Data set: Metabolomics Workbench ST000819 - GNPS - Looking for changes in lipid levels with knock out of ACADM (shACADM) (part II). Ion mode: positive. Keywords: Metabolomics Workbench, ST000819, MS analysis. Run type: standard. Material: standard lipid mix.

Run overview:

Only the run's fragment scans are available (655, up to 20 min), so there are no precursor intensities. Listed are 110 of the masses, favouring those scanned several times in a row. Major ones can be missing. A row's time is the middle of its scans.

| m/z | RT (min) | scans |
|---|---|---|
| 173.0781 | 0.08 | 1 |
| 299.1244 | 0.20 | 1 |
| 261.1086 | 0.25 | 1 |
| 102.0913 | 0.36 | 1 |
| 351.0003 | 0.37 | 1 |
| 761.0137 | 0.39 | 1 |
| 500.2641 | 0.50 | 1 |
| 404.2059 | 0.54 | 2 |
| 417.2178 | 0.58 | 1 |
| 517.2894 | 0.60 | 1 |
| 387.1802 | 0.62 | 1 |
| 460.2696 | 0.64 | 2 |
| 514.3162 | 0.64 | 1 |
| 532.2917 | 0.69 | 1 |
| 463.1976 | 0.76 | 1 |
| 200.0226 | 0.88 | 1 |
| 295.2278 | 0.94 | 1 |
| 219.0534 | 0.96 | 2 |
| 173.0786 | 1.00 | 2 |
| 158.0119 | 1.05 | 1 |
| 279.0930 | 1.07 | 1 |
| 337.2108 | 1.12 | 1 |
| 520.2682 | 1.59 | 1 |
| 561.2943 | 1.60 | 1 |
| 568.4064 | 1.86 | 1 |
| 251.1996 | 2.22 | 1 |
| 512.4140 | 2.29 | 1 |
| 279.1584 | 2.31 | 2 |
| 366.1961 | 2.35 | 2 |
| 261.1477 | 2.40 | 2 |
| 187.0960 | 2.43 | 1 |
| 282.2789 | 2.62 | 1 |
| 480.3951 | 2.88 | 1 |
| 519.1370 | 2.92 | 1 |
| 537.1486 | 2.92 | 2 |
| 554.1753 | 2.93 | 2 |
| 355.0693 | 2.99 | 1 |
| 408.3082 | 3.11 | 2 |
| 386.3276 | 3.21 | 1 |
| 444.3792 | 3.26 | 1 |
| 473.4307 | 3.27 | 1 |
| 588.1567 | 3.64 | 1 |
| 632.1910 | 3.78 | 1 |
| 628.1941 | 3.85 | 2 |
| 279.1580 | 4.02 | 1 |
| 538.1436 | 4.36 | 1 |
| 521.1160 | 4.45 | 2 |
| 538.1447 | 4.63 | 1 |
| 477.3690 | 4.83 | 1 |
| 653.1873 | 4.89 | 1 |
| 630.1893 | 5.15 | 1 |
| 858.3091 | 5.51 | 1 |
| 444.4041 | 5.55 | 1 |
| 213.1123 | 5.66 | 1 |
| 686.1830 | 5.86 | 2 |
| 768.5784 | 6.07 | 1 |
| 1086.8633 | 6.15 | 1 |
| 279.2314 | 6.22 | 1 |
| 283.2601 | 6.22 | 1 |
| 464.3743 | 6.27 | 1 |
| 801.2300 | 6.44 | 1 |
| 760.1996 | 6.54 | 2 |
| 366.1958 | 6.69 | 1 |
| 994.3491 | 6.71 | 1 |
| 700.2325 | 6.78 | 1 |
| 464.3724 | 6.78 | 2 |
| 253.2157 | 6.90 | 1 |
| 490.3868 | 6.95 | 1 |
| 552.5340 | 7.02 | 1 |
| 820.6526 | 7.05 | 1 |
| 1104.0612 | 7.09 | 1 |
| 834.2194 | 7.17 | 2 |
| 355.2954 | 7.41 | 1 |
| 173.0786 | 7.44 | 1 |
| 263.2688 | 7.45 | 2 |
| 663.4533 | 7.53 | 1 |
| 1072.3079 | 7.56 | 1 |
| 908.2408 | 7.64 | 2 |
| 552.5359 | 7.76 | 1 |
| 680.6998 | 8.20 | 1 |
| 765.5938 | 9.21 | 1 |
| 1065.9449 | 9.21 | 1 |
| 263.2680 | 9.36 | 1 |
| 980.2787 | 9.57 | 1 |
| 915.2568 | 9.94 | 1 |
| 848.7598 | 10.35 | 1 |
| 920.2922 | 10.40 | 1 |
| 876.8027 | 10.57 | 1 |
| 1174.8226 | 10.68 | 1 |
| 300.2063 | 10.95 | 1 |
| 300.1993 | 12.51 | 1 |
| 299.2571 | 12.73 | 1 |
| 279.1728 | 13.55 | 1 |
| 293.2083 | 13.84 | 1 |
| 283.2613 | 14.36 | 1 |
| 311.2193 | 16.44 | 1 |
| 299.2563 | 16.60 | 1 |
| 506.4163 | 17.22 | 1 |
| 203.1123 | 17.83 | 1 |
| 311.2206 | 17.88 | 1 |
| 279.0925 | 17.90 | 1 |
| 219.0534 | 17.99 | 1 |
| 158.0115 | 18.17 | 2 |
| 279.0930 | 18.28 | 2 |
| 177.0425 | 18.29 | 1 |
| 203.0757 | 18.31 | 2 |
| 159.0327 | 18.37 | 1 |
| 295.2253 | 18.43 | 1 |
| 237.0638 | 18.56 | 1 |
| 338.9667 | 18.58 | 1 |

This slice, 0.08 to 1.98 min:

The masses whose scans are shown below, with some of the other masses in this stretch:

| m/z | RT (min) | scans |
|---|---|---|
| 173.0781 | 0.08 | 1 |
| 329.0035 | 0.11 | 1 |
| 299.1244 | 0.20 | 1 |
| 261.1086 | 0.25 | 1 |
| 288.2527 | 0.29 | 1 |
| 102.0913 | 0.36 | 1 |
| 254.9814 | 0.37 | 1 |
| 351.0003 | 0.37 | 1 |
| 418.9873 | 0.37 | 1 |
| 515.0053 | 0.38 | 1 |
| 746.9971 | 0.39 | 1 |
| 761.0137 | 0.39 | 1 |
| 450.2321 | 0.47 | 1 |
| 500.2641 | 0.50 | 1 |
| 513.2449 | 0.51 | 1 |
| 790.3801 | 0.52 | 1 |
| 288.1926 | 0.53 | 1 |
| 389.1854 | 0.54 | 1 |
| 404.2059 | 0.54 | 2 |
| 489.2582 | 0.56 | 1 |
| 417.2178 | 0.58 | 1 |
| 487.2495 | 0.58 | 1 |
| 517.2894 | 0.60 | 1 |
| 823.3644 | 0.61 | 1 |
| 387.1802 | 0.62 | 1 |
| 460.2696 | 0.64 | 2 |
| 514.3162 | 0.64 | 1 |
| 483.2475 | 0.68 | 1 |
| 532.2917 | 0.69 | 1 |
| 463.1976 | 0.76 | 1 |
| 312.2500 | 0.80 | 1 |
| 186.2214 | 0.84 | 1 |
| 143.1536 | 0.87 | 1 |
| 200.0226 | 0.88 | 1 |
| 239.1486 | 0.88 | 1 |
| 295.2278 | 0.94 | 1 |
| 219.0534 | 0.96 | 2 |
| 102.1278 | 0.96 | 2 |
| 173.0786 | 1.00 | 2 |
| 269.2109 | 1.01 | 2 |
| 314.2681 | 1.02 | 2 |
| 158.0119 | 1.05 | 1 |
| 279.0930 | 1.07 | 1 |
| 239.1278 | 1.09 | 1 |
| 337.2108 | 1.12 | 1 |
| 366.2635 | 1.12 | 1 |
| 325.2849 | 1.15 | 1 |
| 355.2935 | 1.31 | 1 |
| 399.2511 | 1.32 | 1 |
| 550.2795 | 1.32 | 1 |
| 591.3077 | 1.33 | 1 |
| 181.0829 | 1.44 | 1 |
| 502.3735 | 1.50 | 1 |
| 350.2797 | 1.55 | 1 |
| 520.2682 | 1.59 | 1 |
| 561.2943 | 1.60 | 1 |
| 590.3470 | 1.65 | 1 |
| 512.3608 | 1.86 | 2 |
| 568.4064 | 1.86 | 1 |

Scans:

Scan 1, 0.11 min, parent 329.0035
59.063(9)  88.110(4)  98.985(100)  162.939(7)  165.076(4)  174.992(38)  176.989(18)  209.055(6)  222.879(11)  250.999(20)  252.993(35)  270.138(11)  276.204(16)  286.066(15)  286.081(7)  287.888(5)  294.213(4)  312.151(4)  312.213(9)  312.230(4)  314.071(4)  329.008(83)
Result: No formula scored well. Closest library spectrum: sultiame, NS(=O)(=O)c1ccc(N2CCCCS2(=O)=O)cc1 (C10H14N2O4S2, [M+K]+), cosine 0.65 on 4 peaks; too weak to name it.

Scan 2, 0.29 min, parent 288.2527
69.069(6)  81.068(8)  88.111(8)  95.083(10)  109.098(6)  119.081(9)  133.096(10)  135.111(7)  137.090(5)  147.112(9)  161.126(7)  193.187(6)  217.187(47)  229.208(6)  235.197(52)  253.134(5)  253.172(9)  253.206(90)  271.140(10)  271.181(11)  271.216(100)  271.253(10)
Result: Tentative composition C16H34NO3+. Some main peaks are unassigned, so the spectrum may be mixed.

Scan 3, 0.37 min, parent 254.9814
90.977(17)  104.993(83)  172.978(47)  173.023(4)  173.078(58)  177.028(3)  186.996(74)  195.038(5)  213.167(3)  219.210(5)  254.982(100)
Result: Likely salt cluster ion: C5H7O6Na4+. Estimated probability 0.97.

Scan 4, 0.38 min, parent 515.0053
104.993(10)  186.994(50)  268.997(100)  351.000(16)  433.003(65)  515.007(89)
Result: Likely salt cluster ion: C12H18O12Na7+. Estimated probability 0.92.

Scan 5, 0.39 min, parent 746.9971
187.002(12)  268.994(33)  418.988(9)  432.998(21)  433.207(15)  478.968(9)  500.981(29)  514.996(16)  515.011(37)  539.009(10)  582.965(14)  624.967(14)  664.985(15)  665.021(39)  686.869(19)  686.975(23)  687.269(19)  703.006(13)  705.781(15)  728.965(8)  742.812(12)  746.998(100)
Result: Mass differences fit CO2 to 703.006, C2H4O2 to 686.975. No formula scored well. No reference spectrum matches.

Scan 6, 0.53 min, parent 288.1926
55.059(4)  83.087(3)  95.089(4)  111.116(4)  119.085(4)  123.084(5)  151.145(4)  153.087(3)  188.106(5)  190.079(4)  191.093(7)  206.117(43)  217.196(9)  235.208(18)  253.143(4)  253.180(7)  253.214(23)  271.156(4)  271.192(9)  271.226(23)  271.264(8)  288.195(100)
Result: Small ions: 111.116 C8H15+. No formula scored well. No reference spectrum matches.

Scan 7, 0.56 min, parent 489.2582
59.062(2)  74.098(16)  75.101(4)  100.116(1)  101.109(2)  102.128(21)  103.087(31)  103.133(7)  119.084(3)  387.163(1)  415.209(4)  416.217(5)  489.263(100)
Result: Small ions: 103.087 C4H11N2O+, 102.128 C6H16N+. No formula scored well. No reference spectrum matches.

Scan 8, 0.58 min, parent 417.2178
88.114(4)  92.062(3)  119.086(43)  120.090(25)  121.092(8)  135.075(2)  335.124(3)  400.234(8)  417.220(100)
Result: Small ions: 119.086 C9H11+. Candidate ion formulas, none certain: C26H29N2O3+, score 0.18. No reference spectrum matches.

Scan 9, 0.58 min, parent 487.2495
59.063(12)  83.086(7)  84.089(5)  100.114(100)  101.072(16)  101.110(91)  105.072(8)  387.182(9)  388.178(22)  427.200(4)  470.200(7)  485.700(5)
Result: Small ions: 101.072 C4H9N2O+, 83.086 C6H11+. No formula scored well. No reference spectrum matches.

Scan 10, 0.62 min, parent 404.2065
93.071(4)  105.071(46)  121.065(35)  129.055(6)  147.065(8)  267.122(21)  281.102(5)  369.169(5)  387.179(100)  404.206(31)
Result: Likely formula C22H26O6 ([M+NH4]+, ion C22H30NO6+). Estimated probability 0.99.
Fragment ions: 404.206: precursor | 387.179: C22H27O6+ (NH3 lost) | 369.169: C22H25O5+ (H2O + NH3 lost) | 281.102: C14H17O6+ | 267.122: C14H19O5+ | 147.065: C6H11O4+ | 129.055: C6H9O3+ | 121.065: C8H9O+ | 105.071: C8H9+ | 93.071: C7H9+
Chance of each structure for C22H26O6 [M+NH4]+: Cc1ccc(C2OC3COC(c4ccc(C)cc4)OC3C(C(O)CO)O2)cc1, p=0.47 | Cc1cccc(C2OC3COC(c4cccc(C)c4)OC3C(C(O)CO)O2)c1, p=0.06 | Cc1ccccc1C1OC2COC(c3ccccc3C)OC2C(C(O)CO)O1, p=0.05 | Cc1ccc(C2OCC(C3OC(c4ccc(C)cc4)OC3C(O)CO)O2)cc1, p=0.04 | other, p=0.38

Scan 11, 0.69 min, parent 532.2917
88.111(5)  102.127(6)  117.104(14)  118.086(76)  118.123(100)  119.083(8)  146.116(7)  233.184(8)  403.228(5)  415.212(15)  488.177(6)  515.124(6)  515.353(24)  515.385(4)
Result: Small ions: 118.123 C6H16NO+, 118.086 C5H12NO2+, 117.104 C5H13N2O+, 102.127 C6H16N+, 88.111 C5H14N+. No formula scored well. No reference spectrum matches.

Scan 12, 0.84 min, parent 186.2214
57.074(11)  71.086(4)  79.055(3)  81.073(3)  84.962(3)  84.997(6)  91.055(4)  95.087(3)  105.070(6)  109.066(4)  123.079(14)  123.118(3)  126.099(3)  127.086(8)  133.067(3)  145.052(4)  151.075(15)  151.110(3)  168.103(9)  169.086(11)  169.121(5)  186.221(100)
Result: Tentative composition C12H28N+.

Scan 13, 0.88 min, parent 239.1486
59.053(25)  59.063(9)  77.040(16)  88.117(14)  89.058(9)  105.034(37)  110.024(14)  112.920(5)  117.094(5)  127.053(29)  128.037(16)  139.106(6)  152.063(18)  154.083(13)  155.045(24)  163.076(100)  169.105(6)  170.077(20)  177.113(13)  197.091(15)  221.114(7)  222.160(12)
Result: Tentative composition C10H23O6+. This spectrum alone may not be enough to confirm it.

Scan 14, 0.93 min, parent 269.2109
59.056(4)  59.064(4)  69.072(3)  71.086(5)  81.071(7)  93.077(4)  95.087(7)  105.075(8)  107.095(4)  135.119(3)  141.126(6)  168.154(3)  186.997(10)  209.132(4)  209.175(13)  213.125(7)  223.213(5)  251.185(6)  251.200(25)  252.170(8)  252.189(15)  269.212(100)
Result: Tentative composition C16H29O3+.

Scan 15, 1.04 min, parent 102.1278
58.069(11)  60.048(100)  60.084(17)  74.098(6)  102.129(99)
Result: Tentative composition C6H16N+.

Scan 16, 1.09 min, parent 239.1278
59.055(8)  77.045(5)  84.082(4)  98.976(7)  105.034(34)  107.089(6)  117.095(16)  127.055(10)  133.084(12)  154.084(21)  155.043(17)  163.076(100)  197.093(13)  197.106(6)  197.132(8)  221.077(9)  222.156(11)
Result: Candidate ion formulas, none certain: C13H19O4+, score 0.11. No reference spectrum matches.

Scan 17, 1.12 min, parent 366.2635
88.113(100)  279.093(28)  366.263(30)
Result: Small ions: 88.113 C5H14N+. Candidate ion formulas, none certain: C21H36NO4+, score 0.41. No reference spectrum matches.

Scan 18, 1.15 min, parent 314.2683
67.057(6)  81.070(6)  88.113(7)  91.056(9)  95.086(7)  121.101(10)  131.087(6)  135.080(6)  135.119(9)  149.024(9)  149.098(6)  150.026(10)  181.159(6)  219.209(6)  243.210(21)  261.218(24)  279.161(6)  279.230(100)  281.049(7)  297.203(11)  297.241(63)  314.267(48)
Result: Likely formula C18H32O3 ([M+NH4]+, ion C18H36NO3+). Estimated probability 0.84.
Fragment ions: 314.267: precursor | 297.241: C18H33O3+ (NH3 lost) | 279.230: C18H31O2+ (H2O + NH3 lost) | 243.210: C18H27+ | 219.209: C16H27+ | 181.159: C12H21O+ | 135.080: C9H11O+ | 131.087: C10H11+ | 121.101: C9H13+ | 95.086: C7H11+ | 81.070: C6H9+

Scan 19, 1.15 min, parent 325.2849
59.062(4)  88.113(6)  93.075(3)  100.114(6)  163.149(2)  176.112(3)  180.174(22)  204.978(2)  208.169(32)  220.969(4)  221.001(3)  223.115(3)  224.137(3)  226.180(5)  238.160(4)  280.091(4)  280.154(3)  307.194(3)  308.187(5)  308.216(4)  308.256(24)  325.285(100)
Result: Candidate ion formulas, none certain: C19H37N2O2+, score 0.94. Top candidate: [M+H]+ of C19H36N2O2. If C19H37N2O2+: assigned product ions: 308.256 C19H34NO2+, 226.180 C13H24NO2+, 208.169 C13H22NO+, 180.174 C12H22N+, 163.149 C12H19+, 88.113 C5H14N+. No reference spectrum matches.

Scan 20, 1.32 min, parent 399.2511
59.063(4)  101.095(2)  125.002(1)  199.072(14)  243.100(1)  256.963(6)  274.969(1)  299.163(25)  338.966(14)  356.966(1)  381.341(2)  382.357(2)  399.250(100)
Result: Likely Tri(butoxyethyl)phosphate, CCCCOCCOP(=O)(OCCOCCCC)OCCOCCCC or a close isomer (C18H39O7P, [M+H]+). Estimated probability 0.74.
Fragment ions: 399.250: precursor | 299.163: C12H28O6P+ | 243.100: C8H20O6P+ | 199.072: C6H16O5P+ | 101.095: C6H13O+
Chance of each structure for C18H39O7P [M+H]+: Tri(butoxyethyl)phosphate, CCCCOCCOP(=O)(OCCOCCCC)OCCOCCCC, p=0.40 | other, p=0.60

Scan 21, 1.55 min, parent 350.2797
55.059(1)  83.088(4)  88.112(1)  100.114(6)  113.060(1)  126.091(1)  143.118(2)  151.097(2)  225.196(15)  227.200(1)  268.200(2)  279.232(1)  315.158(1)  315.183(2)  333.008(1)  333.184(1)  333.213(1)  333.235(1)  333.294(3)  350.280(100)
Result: Likely formula C20H35N3O2 ([M+H]+, ion C20H36N3O2+). Estimated probability 0.86.
Fragment ions: 350.280: precursor | 279.232: C18H31O2+ (C2H5N3 lost) | 268.200: C14H26N3O2+ (C6H10 lost) | 225.196: C13H25N2O+ | 143.118: C7H15N2O+ | 126.091: C7H12NO+ | 113.060: C6H9O2+ | 88.112: C5H14N+
Chance of each structure for C20H35N3O2 [M+H]+: 1,3-dicyclohexyl-1-(cyclohexylcarbamoyl)urea, O=C(NC1CCCCC1)N(C(=O)NC1CCCCC1)C1CCCCC1, p=0.48 | 1,1-dicyclohexyl-3-(cyclohexylcarbamoyl)urea, O=C(NC(=O)N(C1CCCCC1)C1CCCCC1)NC1CCCCC1, p=0.04 | other, p=0.48

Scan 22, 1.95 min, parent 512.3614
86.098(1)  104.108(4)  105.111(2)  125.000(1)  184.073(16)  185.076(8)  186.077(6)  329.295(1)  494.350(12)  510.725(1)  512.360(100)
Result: Mass differences fit H2O to 494.350. Small ions: 104.108 C5H14NO+. Possible markers: 104.108 (choline). No formula scored well. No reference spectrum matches.

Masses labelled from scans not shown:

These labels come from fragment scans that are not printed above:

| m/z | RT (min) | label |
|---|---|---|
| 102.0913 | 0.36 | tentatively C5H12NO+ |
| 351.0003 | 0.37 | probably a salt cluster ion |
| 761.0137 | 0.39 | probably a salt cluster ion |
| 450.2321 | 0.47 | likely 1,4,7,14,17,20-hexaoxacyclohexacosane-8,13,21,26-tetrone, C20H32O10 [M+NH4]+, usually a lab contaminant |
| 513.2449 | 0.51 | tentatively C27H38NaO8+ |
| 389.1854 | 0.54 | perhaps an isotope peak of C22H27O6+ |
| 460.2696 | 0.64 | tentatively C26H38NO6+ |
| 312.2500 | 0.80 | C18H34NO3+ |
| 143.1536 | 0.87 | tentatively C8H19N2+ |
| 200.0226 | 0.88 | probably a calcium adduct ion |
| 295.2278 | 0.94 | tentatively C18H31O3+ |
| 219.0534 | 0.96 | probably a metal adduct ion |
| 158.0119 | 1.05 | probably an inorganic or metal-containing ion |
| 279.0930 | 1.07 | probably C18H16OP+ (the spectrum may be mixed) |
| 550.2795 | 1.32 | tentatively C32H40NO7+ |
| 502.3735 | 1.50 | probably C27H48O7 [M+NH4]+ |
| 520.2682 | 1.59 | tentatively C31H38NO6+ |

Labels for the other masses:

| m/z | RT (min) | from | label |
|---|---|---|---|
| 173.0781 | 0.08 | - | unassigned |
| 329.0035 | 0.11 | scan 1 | unassigned |
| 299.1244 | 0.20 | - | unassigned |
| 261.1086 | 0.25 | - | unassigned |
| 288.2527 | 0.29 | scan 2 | tentatively C16H34NO3+ (the spectrum may be mixed) |
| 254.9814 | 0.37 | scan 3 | probably a salt cluster ion |
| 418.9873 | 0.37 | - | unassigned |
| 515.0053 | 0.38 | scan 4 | probably a salt cluster ion |
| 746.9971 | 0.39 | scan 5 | unassigned |
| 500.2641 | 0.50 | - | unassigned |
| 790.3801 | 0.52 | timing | probably [2M+NH4]+ of the molecule that gives 404.2059 (C22H26O6) |
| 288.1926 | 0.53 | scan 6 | unassigned |
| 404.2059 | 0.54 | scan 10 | probably C22H26O6 [M+NH4]+ |
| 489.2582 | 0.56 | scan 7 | unassigned |
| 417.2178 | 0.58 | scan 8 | unassigned |
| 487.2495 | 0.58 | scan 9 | unassigned |
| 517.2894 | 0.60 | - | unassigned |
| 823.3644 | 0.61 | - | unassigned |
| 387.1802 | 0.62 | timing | probably [M+H]+ of the molecule that gives 404.2059 (C22H26O6) |
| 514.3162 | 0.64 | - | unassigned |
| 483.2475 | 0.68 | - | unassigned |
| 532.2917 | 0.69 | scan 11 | unassigned |
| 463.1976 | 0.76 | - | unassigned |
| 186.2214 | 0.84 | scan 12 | tentatively C12H28N+ |
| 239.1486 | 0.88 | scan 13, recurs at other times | tentatively C10H23O6+ (perhaps background, or a peak's tail) |
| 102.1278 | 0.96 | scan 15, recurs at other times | tentatively C6H16N+ (perhaps background, or a peak's tail) |
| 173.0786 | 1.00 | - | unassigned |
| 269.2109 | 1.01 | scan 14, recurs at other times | tentatively C16H29O3+ (perhaps background, or a peak's tail) |
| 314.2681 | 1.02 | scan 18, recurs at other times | probably C18H32O3 [M+NH4]+ (perhaps background, or a peak's tail) |
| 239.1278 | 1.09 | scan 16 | unassigned |
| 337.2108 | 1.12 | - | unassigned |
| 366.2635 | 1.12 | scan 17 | unassigned |
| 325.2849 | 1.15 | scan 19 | unassigned |
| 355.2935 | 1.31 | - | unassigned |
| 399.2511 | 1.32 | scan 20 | likely Tri(butoxyethyl)phosphate or an isomer, C18H39O7P [M+H]+, usually a lab contaminant |
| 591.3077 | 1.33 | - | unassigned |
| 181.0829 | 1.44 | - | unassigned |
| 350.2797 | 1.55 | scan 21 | probably C20H35N3O2 [M+H]+ |
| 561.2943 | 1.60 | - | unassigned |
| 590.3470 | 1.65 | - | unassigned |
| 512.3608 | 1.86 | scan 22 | unassigned |
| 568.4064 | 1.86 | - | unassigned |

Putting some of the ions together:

- At 0.54 min, 3 masses probably come from one molecule, C22H26O6: 404.2059 [M+NH4]+, 387.1802 [M+H]+ and 790.3801 [2M+NH4]+.